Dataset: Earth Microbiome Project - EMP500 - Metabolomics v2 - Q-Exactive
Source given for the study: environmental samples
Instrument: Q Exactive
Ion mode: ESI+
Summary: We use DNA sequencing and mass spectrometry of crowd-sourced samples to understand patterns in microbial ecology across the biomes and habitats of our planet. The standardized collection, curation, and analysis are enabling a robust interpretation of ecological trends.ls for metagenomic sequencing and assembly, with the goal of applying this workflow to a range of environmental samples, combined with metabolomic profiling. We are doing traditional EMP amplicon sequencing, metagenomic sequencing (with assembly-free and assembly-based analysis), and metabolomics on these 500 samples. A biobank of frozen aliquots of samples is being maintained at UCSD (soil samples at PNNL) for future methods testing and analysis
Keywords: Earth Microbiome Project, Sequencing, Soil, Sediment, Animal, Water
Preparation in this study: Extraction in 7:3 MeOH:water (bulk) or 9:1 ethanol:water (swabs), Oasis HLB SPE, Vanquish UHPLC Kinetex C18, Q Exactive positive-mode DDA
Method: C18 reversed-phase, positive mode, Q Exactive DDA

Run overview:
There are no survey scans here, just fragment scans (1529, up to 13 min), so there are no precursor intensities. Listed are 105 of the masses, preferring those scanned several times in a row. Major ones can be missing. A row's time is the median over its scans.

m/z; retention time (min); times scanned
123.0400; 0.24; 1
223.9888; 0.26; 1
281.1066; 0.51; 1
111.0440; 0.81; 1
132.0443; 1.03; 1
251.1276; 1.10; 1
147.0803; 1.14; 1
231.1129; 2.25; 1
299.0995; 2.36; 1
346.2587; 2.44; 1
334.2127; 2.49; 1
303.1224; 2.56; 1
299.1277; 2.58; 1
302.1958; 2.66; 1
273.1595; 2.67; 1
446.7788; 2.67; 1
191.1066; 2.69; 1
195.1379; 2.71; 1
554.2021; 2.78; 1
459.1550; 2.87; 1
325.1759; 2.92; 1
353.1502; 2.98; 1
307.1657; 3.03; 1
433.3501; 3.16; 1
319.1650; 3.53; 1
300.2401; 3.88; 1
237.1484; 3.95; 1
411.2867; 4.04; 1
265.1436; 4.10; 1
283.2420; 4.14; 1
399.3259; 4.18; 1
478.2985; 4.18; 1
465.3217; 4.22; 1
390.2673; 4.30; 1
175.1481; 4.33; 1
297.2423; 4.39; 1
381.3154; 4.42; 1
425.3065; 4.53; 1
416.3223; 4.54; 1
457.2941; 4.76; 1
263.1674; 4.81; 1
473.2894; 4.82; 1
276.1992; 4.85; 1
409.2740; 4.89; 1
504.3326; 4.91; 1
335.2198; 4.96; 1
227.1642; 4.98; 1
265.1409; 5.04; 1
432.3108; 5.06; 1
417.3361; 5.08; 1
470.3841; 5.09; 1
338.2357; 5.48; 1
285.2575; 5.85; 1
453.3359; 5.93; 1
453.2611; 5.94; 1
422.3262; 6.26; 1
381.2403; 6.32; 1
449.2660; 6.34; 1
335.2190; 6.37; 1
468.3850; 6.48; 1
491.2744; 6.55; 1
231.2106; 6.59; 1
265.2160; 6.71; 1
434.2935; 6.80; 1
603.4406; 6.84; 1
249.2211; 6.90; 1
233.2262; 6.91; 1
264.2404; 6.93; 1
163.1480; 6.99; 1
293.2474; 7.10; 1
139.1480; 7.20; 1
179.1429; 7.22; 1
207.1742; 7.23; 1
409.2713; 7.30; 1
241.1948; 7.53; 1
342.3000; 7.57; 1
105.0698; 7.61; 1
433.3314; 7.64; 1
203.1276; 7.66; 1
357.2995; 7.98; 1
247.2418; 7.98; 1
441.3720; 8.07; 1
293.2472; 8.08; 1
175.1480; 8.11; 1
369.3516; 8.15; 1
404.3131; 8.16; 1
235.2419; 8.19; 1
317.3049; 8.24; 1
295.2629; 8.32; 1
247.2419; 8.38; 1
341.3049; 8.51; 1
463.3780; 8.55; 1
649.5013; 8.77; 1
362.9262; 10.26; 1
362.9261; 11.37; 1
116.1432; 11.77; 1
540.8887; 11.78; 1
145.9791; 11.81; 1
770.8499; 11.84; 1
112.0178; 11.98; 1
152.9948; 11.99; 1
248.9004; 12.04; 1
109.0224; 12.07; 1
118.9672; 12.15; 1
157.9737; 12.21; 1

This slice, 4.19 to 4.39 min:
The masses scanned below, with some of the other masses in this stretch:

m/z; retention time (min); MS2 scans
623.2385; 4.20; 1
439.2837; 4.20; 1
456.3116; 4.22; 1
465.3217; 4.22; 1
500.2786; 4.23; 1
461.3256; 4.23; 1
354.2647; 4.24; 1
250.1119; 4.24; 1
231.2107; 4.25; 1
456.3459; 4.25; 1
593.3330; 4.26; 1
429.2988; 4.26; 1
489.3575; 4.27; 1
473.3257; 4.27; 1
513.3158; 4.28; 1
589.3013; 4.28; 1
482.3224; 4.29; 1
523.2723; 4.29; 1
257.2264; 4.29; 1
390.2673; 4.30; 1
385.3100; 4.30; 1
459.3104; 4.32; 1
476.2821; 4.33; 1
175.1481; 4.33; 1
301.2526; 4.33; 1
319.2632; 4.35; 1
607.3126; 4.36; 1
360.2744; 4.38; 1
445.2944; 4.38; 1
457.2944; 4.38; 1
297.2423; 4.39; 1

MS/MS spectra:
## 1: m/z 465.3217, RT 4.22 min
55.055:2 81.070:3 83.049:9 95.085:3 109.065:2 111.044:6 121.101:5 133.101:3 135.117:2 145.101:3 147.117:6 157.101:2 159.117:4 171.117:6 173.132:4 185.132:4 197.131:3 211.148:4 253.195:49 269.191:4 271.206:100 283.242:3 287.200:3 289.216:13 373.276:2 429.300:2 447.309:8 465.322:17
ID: Ion formula C27H45O6+; adduct and structure open. Estimated probability 0.99.
Fragment ions: 83.049: C5H7O+ | 111.044: C6H7O2+ | 147.117: C11H15+ | 159.117: C12H15+ | 171.117: C13H15+ | 173.132: C13H17+ | 211.148: C16H19+ | 253.195: C19H25+ | 271.206: C19H27O+ | 289.216: C19H29O2+ | 447.309: C27H43O5+ (H2O lost) | 465.322: C27H45O6+ precursor

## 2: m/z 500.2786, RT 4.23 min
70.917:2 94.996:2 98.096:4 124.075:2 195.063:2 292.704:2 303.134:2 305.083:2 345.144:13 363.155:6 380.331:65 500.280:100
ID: Best ion formula, uncertain: C27H43NNaO4S+. Another ion of the same compound would help confirm this.

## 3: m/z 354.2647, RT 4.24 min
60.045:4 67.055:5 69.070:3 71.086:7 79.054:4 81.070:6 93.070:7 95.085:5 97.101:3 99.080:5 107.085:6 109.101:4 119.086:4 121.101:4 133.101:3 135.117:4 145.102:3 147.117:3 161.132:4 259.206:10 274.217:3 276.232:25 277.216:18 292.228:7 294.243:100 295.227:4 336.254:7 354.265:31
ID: Ion formula C20H36NO4+; adduct and structure open. Estimated probability 1.00.
Fragment ions: 67.055: C5H7+ | 71.086: C5H11+ | 81.070: C6H9+ | 93.070: C7H9+ | 95.085: C7H11+ | 99.080: C6H11O+ | 107.085: C8H11+ | 259.206: C18H27O+ | 276.232: C18H30NO+ (C2H6O3 lost) | 277.216: C18H29O2+ (C2H7NO2 lost) | 294.243: C18H32NO2+ (C2H4O2 lost) | 354.265: C20H36NO4+ precursor

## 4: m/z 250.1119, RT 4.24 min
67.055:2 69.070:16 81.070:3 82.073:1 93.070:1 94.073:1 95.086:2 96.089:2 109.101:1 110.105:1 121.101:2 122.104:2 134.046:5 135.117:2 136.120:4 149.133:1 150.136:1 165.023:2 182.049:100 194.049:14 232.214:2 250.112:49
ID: [M+H]+ of C11H15N5S; best candidate, uncertain: N-(3-methylbut-2-enyl)-2-methylsulfanyl-7H-purin-6-amine, CSc1nc(NCC=C(C)C)c2[nH]cnc2n1. Estimated probability 0.51.
Possible structures for C11H15N5S [M+H]+ (probability): N-(3-methylbut-2-enyl)-2-methylsulfanyl-7H-purin-6-amine, CSc1nc(NCC=C(C)C)c2[nH]cnc2n1 51% | something else 49%
Fragment ions: 69.070: C5H9+ | 134.046: C5H4N5+ | 182.049: C6H8N5S+ (C5H8 lost) | 194.049: C7H8N5S+ (C4H8 lost) | 250.112: C11H16N5S+ precursor

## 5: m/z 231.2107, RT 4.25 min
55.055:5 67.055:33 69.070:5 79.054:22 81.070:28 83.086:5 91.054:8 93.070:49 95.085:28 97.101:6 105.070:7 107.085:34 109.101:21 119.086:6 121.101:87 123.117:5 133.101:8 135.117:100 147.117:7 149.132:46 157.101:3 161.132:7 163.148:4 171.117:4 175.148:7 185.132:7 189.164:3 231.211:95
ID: Ion formula C17H27+; adduct and structure open. Estimated probability 1.00.
Fragment ions: 55.055: C4H7+ | 67.055: C5H7+ | 69.070: C5H9+ | 79.054: C6H7+ | 81.070: C6H9+ | 83.086: C6H11+ | 91.054: C7H7+ | 93.070: C7H9+ | 95.085: C7H11+ | 97.101: C7H13+ | 105.070: C8H9+ | 107.085: C8H11+ | 109.101: C8H13+ | 119.086: C9H11+ | 123.117: C9H15+ | 133.101: C10H13+ (C7H14 lost) | 147.117: C11H15+ (C6H12 lost) | 149.132: C11H17+ (C6H10 lost) | 161.132: C12H17+ (C5H10 lost) | 163.148: C12H19+ (C5H8 lost) | 175.148: C13H19+ (C4H8 lost) | 231.211: C17H27+ precursor

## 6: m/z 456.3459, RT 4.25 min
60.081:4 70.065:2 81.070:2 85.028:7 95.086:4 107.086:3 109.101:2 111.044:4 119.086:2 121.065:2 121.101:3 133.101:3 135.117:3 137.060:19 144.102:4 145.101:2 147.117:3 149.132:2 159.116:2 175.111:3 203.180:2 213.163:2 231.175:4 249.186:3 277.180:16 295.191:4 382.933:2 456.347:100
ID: By mass alone: 149.132 C11H17+, 147.117 C11H15+, 145.101 C11H13+, 144.102 C7H14NO2+, 133.101 C10H13+, 121.065 C8H9O+, 119.086 C9H11+, 111.044 C6H7O2+, 109.101 C8H13+, 107.086 C8H11+, 95.086 C7H11+, 85.028 C4H5O2+, 81.070 C6H9+, 70.065 C4H8N+, 60.081 C3H10N+. Possible markers: 85.028 (the acylcarnitine marker). Formula candidates: C29H46NO3+ 0.38.

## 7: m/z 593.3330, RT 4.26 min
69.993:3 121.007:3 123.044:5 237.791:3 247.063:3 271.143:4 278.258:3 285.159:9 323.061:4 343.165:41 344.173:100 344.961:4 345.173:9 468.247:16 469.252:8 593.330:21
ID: Ion C33H45N4O6+, likely [M+H]+ of C33H44N4O6; structure open. Estimated probability 0.73. Likely class: Tetrapyrroles and derivatives.
Possible structures for C33H44N4O6 [M+H]+ (probability): CCC1=C(C)C(Cc2[nH]c(C=C3N=C(CC4NC(=O)C(C)C4CC)C(C)=C3CCC(=O)O)c(CCC(=O)O)c2C)NC1=O (in silico) 16% | something else 84%
Fragment ions: 123.044: C7H7O2+ | 343.165: C19H23N2O4+ | 344.173: C19H24N2O4+• | 593.330: C33H45N4O6+ precursor

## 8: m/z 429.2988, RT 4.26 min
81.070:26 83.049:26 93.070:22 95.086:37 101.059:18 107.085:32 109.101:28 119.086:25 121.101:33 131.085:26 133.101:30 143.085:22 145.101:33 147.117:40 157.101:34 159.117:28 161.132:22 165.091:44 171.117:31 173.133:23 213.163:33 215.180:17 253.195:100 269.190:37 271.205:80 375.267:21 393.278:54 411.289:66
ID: Level 3: related to the [M+H-H2O]+ ion of diosgenin, CC1CCC2(OC1)OC1CC3C4CC=C5CC(O)CCC5(C)C4CCC3(C)C1C2C, with +O2 (+31.9898 Da). 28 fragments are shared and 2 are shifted. That gives C27H41O4+. The scaffold is a hypothesis.
Fragment ions: 81.070: C6H9+ | 93.070: C7H9+ | 95.086: C7H11+ | 107.085: C8H11+ | 109.101: C8H13+ | 119.086: C9H11+ | 131.085: C10H11+ | 133.101: C10H13+ | 143.085: C11H11+ | 145.101: C11H13+ | 147.117: C11H15+ | 157.101: C12H13+ | 159.117: C12H15+ | 161.132: C12H17+ | 165.091: C10H13O2+ | 171.117: C13H15+ | 173.133: C13H17+ | 213.163: C16H21+ | 215.180: C16H23+ | 253.195: C19H25+ | 271.205: C19H27O+ | 411.289: C27H39O3+ (H2O lost)

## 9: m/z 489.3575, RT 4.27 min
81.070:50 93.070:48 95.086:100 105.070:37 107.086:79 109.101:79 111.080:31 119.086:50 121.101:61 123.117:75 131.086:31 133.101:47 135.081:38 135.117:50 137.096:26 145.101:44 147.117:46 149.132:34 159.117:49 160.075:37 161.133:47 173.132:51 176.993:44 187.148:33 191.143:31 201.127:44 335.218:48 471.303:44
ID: Ion formula C30H49O5+; adduct and structure open. Estimated probability 1.00. Likely class: Prenol lipids.
Fragment ions: 81.070: C6H9+ | 93.070: C7H9+ | 95.086: C7H11+ | 105.070: C8H9+ | 107.086: C8H11+ | 109.101: C8H13+ | 111.080: C7H11O+ | 119.086: C9H11+ | 123.117: C9H15+ | 131.086: C10H11+ | 133.101: C10H13+ | 135.081: C9H11O+ | 137.096: C9H13O+ | 145.101: C11H13+ | 147.117: C11H15+ | 149.132: C11H17+ | 159.117: C12H15+ | 161.133: C12H17+ | 173.132: C13H17+ | 187.148: C14H19+ | 191.143: C13H19O+ | 201.127: C14H17O+

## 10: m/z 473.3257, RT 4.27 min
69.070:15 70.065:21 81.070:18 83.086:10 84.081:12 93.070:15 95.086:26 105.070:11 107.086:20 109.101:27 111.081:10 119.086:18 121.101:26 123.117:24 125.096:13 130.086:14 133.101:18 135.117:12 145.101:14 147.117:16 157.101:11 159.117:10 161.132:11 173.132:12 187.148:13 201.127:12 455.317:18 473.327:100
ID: By mass alone: 173.132 C13H17+, 161.132 C12H17+, 159.117 C12H15+, 157.101 C12H13+, 147.117 C11H15+, 145.101 C11H13+, 133.101 C10H13+, 130.086 C6H12NO2+, 125.096 C8H13O+, 123.117 C9H15+, 119.086 C9H11+, 111.081 C7H11O+, 109.101 C8H13+, 107.086 C8H11+, 105.070 C8H9+, 95.086 C7H11+, 93.070 C7H9+, 84.081 C5H10N+, 83.086 C6H11+, 81.070 C6H9+, 70.065 C4H8N+, 69.070 C5H9+. Possible markers: 84.081 (lysine or pipecolate immonium), 70.065 (proline immonium).

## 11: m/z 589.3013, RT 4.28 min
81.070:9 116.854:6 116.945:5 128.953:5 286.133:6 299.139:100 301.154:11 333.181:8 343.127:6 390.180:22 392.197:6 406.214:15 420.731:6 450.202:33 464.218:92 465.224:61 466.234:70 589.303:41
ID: Ion C33H41N4O6+, likely [M+H]+ of C33H40N4O6; structure open. Estimated probability 0.90. Likely class: Tetrapyrroles and derivatives.
Fragment ions: 81.070: C6H9+ | 286.133: C19H16N3+ | 299.139: C17H19N2O3+ | 301.154: C17H21N2O3+ | 333.181: C18H25N2O4+ | 392.197: C23H26N3O3+ | 406.214: C26H30O4+• | 450.202: C25H28N3O5+ | 464.218: C26H30N3O5+ | 466.234: C26H32N3O5+ | 589.303: C33H41N4O6+ precursor

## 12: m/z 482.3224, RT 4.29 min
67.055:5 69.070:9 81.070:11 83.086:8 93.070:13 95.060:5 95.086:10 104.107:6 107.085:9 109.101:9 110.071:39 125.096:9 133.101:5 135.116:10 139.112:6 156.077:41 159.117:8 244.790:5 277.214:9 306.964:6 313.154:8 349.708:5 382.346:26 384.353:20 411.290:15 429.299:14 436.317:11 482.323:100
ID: Mass differences fit CH2O2 to 436.317. By mass alone: 159.117 C12H15+, 156.077 C6H10N3O2+, 139.112 C9H15O+, 133.101 C10H13+, 125.096 C8H13O+, 110.071 C5H8N3+, 109.101 C8H13+, 107.085 C8H11+, 104.107 C5H14NO+, 95.086 C7H11+, 95.060 C5H7N2+, 93.070 C7H9+, 81.070 C6H9+, 67.055 C5H7+. Possible markers: 110.071 (histidine immonium).

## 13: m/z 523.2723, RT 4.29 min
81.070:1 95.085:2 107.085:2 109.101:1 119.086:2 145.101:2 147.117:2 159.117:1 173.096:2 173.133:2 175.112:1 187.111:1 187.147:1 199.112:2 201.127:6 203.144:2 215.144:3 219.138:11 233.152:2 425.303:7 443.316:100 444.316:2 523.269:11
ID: Best ion formula, uncertain: C28H43O7S+. Estimated probability 0.62.
Fragment ions: 201.127: C14H17O+ | 219.138: C14H19O2+ | 443.316: C28H43O4+ (SO3 lost) | 523.269: C28H43O7S+ precursor

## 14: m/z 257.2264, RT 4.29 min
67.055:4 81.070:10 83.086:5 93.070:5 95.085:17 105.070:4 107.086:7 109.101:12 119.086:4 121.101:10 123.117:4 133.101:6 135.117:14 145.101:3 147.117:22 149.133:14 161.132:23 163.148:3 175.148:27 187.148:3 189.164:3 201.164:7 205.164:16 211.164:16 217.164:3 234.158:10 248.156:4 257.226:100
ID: Ion formula C19H29+; adduct and structure open. Estimated probability 1.00.
Possible structures (probability): Androstane-3,17-diol, CC12CCC3C(CCC4CC(O)CCC43C)C1CCC2O as [M+H-2H2O]+ 12% | CC12CCCC1C1CC=C3CC(O)CCC3(C)C1CC2 as [M+H-H2O]+ 9% | CC12CCCC=C1CCC1C2CCC2(C)C(O)CCC12 as [M+H-H2O]+ 9% | something else 70%
Fragment ions: 67.055: C5H7+ | 81.070: C6H9+ | 83.086: C6H11+ | 93.070: C7H9+ | 95.085: C7H11+ | 105.070: C8H9+ | 107.086: C8H11+ | 109.101: C8H13+ | 119.086: C9H11+ | 123.117: C9H15+ | 133.101: C10H13+ | 145.101: C11H13+ | 147.117: C11H15+ | 149.133: C11H17+ | 161.132: C12H17+ (C7H12 lost) | 163.148: C12H19+ (C7H10 lost) | 175.148: C13H19+ (C6H10 lost) | 187.148: C14H19+ (C5H10 lost) | 189.164: C14H21+ (C5H8 lost) | 201.164: C15H21+ (C4H8 lost) | 257.226: C19H29+ precursor

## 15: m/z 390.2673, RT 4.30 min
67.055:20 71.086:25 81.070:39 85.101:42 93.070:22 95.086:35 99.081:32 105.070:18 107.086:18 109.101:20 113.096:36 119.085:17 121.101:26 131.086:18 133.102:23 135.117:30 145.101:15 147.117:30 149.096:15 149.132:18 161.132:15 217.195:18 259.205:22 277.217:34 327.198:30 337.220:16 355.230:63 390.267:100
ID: Mass differences fit H2O + NH3 to 355.230. Formula candidates: C20H40NO4S+ 0.90. The first would be C20H39NO4S as [M+H]+. Assuming C20H40NO4S+: fragments: 355.230 C20H35O3S+, 337.220 C20H33O2S+, 327.198 C18H31O3S+, 277.217 C18H29O2+, 259.205 C18H27O+, 161.132 C12H17+, 149.132 C11H17+, 149.096 C10H13O+, 147.117 C11H15+, 145.101 C11H13+, 133.102 C10H13+, 131.086 C10H11+, 119.085 C9H11+, 113.096 C7H13O+, 109.101 C8H13+, 107.086 C8H11+, 105.070 C8H9+, 99.081 C6H11O+, 95.086 C7H11+, 93.070 C7H9+, 85.101 C6H13+, 81.070 C6H9+, 71.086 C5H11+, 67.055 C5H7+.

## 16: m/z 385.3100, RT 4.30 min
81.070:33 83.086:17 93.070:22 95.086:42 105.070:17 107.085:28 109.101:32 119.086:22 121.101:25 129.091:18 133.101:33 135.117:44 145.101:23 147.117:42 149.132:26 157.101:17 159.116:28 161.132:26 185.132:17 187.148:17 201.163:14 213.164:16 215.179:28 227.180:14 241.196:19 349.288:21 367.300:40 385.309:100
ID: Ion formula C26H41O2+; adduct and structure open. Estimated probability 1.00. Likely class: Steroids and steroid derivatives.
Fragment ions: 81.070: C6H9+ | 83.086: C6H11+ | 93.070: C7H9+ | 95.086: C7H11+ | 105.070: C8H9+ | 107.085: C8H11+ | 109.101: C8H13+ | 119.086: C9H11+ | 129.091: C7H13O2+ | 133.101: C10H13+ | 145.101: C11H13+ | 147.117: C11H15+ | 149.132: C11H17+ | 157.101: C12H13+ | 159.116: C12H15+ | 161.132: C12H17+ | 185.132: C14H17+ | 187.148: C14H19+ | 201.163: C15H21+ | 213.164: C16H21+ | 215.179: C16H23+ | 227.180: C17H23+ | 349.288: C26H37+ (2 H2O lost) | 367.300: C26H39O+ (H2O lost) | 385.309: C26H41O2+ precursor

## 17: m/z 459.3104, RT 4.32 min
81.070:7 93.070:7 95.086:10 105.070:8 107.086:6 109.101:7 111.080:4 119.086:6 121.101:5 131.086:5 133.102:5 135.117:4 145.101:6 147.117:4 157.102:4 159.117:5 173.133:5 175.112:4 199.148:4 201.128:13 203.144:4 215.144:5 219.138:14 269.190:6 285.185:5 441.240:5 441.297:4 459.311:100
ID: Ion formula C28H43O5+; adduct and structure open. Estimated probability 0.99.
Fragment ions: 81.070: C6H9+ | 93.070: C7H9+ | 95.086: C7H11+ | 105.070: C8H9+ | 107.086: C8H11+ | 109.101: C8H13+ | 111.080: C7H11O+ | 119.086: C9H11+ | 131.086: C10H11+ | 133.102: C10H13+ | 145.101: C11H13+ | 147.117: C11H15+ | 157.102: C12H13+ | 159.117: C12H15+ | 173.133: C13H17+ | 175.112: C12H15O+ | 199.148: C15H19+ | 201.128: C14H17O+ | 215.144: C15H19O+ | 219.138: C14H19O2+ | 269.190: C19H25O+ | 285.185: C19H25O2+ | 459.311: C28H43O5+ precursor

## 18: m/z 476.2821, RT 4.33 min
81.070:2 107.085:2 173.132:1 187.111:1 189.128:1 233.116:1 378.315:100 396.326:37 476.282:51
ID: Best ion formula, uncertain: C27H42NO4S+. A better scan would help confirm this. Estimated probability 0.89.
Fragment ions: 378.315: C27H40N+ (H2O4S lost) | 396.326: C27H42NO+ (SO3 lost) | 476.282: C27H42NO4S+ precursor

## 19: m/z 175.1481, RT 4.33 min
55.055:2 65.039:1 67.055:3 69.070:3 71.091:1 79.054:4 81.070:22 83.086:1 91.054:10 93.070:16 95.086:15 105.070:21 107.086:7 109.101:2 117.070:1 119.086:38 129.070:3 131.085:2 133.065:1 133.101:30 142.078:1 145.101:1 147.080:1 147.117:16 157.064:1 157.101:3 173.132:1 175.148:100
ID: Ion formula C13H19+; adduct and structure open. Estimated probability 1.00.
Fragment ions: 55.055: C4H7+ | 67.055: C5H7+ | 69.070: C5H9+ | 79.054: C6H7+ (C7H12 lost) | 81.070: C6H9+ (C7H10 lost) | 91.054: C7H7+ (C6H12 lost) | 93.070: C7H9+ (C6H10 lost) | 95.086: C7H11+ (C6H8 lost) | 105.070: C8H9+ (C5H10 lost) | 107.086: C8H11+ (C5H8 lost) | 109.101: C8H13+ (C5H6 lost) | 119.086: C9H11+ (C4H8 lost) | 131.085: C10H11+ (C3H8 lost) | 133.101: C10H13+ (C3H6 lost) | 147.117: C11H15+ (C2H4 lost) | 175.148: C13H19+ precursor

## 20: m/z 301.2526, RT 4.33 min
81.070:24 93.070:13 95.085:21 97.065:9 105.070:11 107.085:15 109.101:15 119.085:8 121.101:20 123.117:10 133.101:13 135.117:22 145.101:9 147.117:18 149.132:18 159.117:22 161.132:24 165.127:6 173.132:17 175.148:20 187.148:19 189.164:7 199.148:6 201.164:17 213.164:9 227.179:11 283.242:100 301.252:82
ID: Ion formula C21H33O+; adduct and structure open. Estimated probability 1.00. Likely class: Steroids and steroid derivatives.
Fragment ions: 81.070: C6H9+ | 93.070: C7H9+ | 95.085: C7H11+ | 97.065: C6H9O+ | 105.070: C8H9+ | 107.085: C8H11+ | 109.101: C8H13+ | 119.085: C9H11+ | 123.117: C9H15+ | 133.101: C10H13+ | 145.101: C11H13+ | 147.117: C11H15+ | 149.132: C11H17+ | 159.117: C12H15+ | 161.132: C12H17+ | 165.127: C11H17O+ | 173.132: C13H17+ | 175.148: C13H19+ | 187.148: C14H19+ | 189.164: C14H21+ | 199.148: C15H19+ | 201.164: C15H21+ | 213.164: C16H21+ (C5H12O lost) | 227.179: C17H23+ (C4H10O lost) | 283.242: C21H31+ (H2O lost) | 301.252: C21H33O+ precursor

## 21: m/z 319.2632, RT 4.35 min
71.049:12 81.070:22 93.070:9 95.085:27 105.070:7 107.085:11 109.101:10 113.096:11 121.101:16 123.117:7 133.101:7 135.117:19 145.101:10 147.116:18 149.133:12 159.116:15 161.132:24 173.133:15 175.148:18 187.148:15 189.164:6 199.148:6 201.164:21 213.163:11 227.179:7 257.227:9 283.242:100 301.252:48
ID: Tentatively 3alpha-hydroxy-5alpha-pregnan-20-one, CC(=O)C1CCC2C3CCC4CC(O)CCC4(C)C3CCC12C or a related isomer (C21H34O2, [M+H]+). Estimated probability 0.52. Likely class: Steroids and steroid derivatives.
Possible structures for C21H34O2 [M+H]+ (probability): 3alpha-hydroxy-5alpha-pregnan-20-one, CC(=O)C1CCC2C3CCC4CC(O)CCC4(C)C3CCC12C 28% | CC(=O)C1CCC2C3CCC4CC(C)(O)CCC4C3CCC12C 6% | CC(=O)C1CCC2C3CCC4(C)CC(O)CCC4C3CCC12C 4% | CC=C1CCC2C3CCC4CC(O)CCC4(C)C3C(O)CC12C 3% | something else 59%
Fragment ions: 71.049: C4H7O+ | 81.070: C6H9+ | 93.070: C7H9+ | 95.085: C7H11+ | 105.070: C8H9+ | 107.085: C8H11+ | 109.101: C8H13+ | 113.096: C7H13O+ | 123.117: C9H15+ | 133.101: C10H13+ | 145.101: C11H13+ | 147.116: C11H15+ | 149.133: C11H17+ | 159.116: C12H15+ | 161.132: C12H17+ | 173.133: C13H17+ | 175.148: C13H19+ | 187.148: C14H19+ | 189.164: C14H21+ | 201.164: C15H21+ | 257.227: C19H29+ (C2H6O2 lost) | 283.242: C21H31+ (2 H2O lost) | 301.252: C21H33O+ (H2O lost)

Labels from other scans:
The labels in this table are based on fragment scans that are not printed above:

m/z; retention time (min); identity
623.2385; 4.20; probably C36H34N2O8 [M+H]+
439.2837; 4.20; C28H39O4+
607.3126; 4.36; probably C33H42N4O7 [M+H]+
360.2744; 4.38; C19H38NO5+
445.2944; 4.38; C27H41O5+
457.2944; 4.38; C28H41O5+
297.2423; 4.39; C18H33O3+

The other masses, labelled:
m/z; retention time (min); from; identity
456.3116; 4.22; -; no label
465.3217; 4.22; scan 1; C27H45O6+
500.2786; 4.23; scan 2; tentatively C27H43NNaO4S+
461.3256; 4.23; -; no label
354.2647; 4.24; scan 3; C20H36NO4+
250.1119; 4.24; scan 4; tentatively N-(3-methylbut-2-enyl)-2-methylsulfanyl-7H-purin-6-amine, C11H15N5S [M+H]+
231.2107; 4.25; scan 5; C17H27+
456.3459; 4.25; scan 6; no label
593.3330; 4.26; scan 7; probably C33H44N4O6 [M+H]+
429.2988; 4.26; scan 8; C27H41O4+
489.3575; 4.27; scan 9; C30H49O5+
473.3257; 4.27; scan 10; no label
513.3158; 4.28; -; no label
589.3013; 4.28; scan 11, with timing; probably [M+H-H2O]+ of the molecule that gives 607.3126 (C33H42N4O7)
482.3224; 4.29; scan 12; no label
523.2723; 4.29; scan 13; tentatively C28H43O7S+
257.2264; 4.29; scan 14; C19H29+
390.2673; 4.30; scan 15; no label
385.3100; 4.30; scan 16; C26H41O2+
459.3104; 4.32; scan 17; C28H43O5+
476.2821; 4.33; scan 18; tentatively C27H42NO4S+
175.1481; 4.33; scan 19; C13H19+
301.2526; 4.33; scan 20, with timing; probably [M+H-H2O]+ of the molecule that gives 319.2632 (tentatively 3alpha-hydroxy-5alpha-pregnan-20-one or an isomer)
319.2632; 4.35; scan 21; tentatively 3alpha-hydroxy-5alpha-pregnan-20-one or an isomer, C21H34O2 [M+H]+

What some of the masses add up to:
- At 4.35 min, 2 masses probably come from one molecule, tentatively 3alpha-hydroxy-5alpha-pregnan-20-one or an isomer (C21H34O2): 319.2632 [M+H]+ and 301.2526 [M+H-H2O]+.
- At 4.36 min, 2 masses probably come from one molecule, C33H42N4O7: 607.3126 [M+H]+ and 589.3013 [M+H-H2O]+.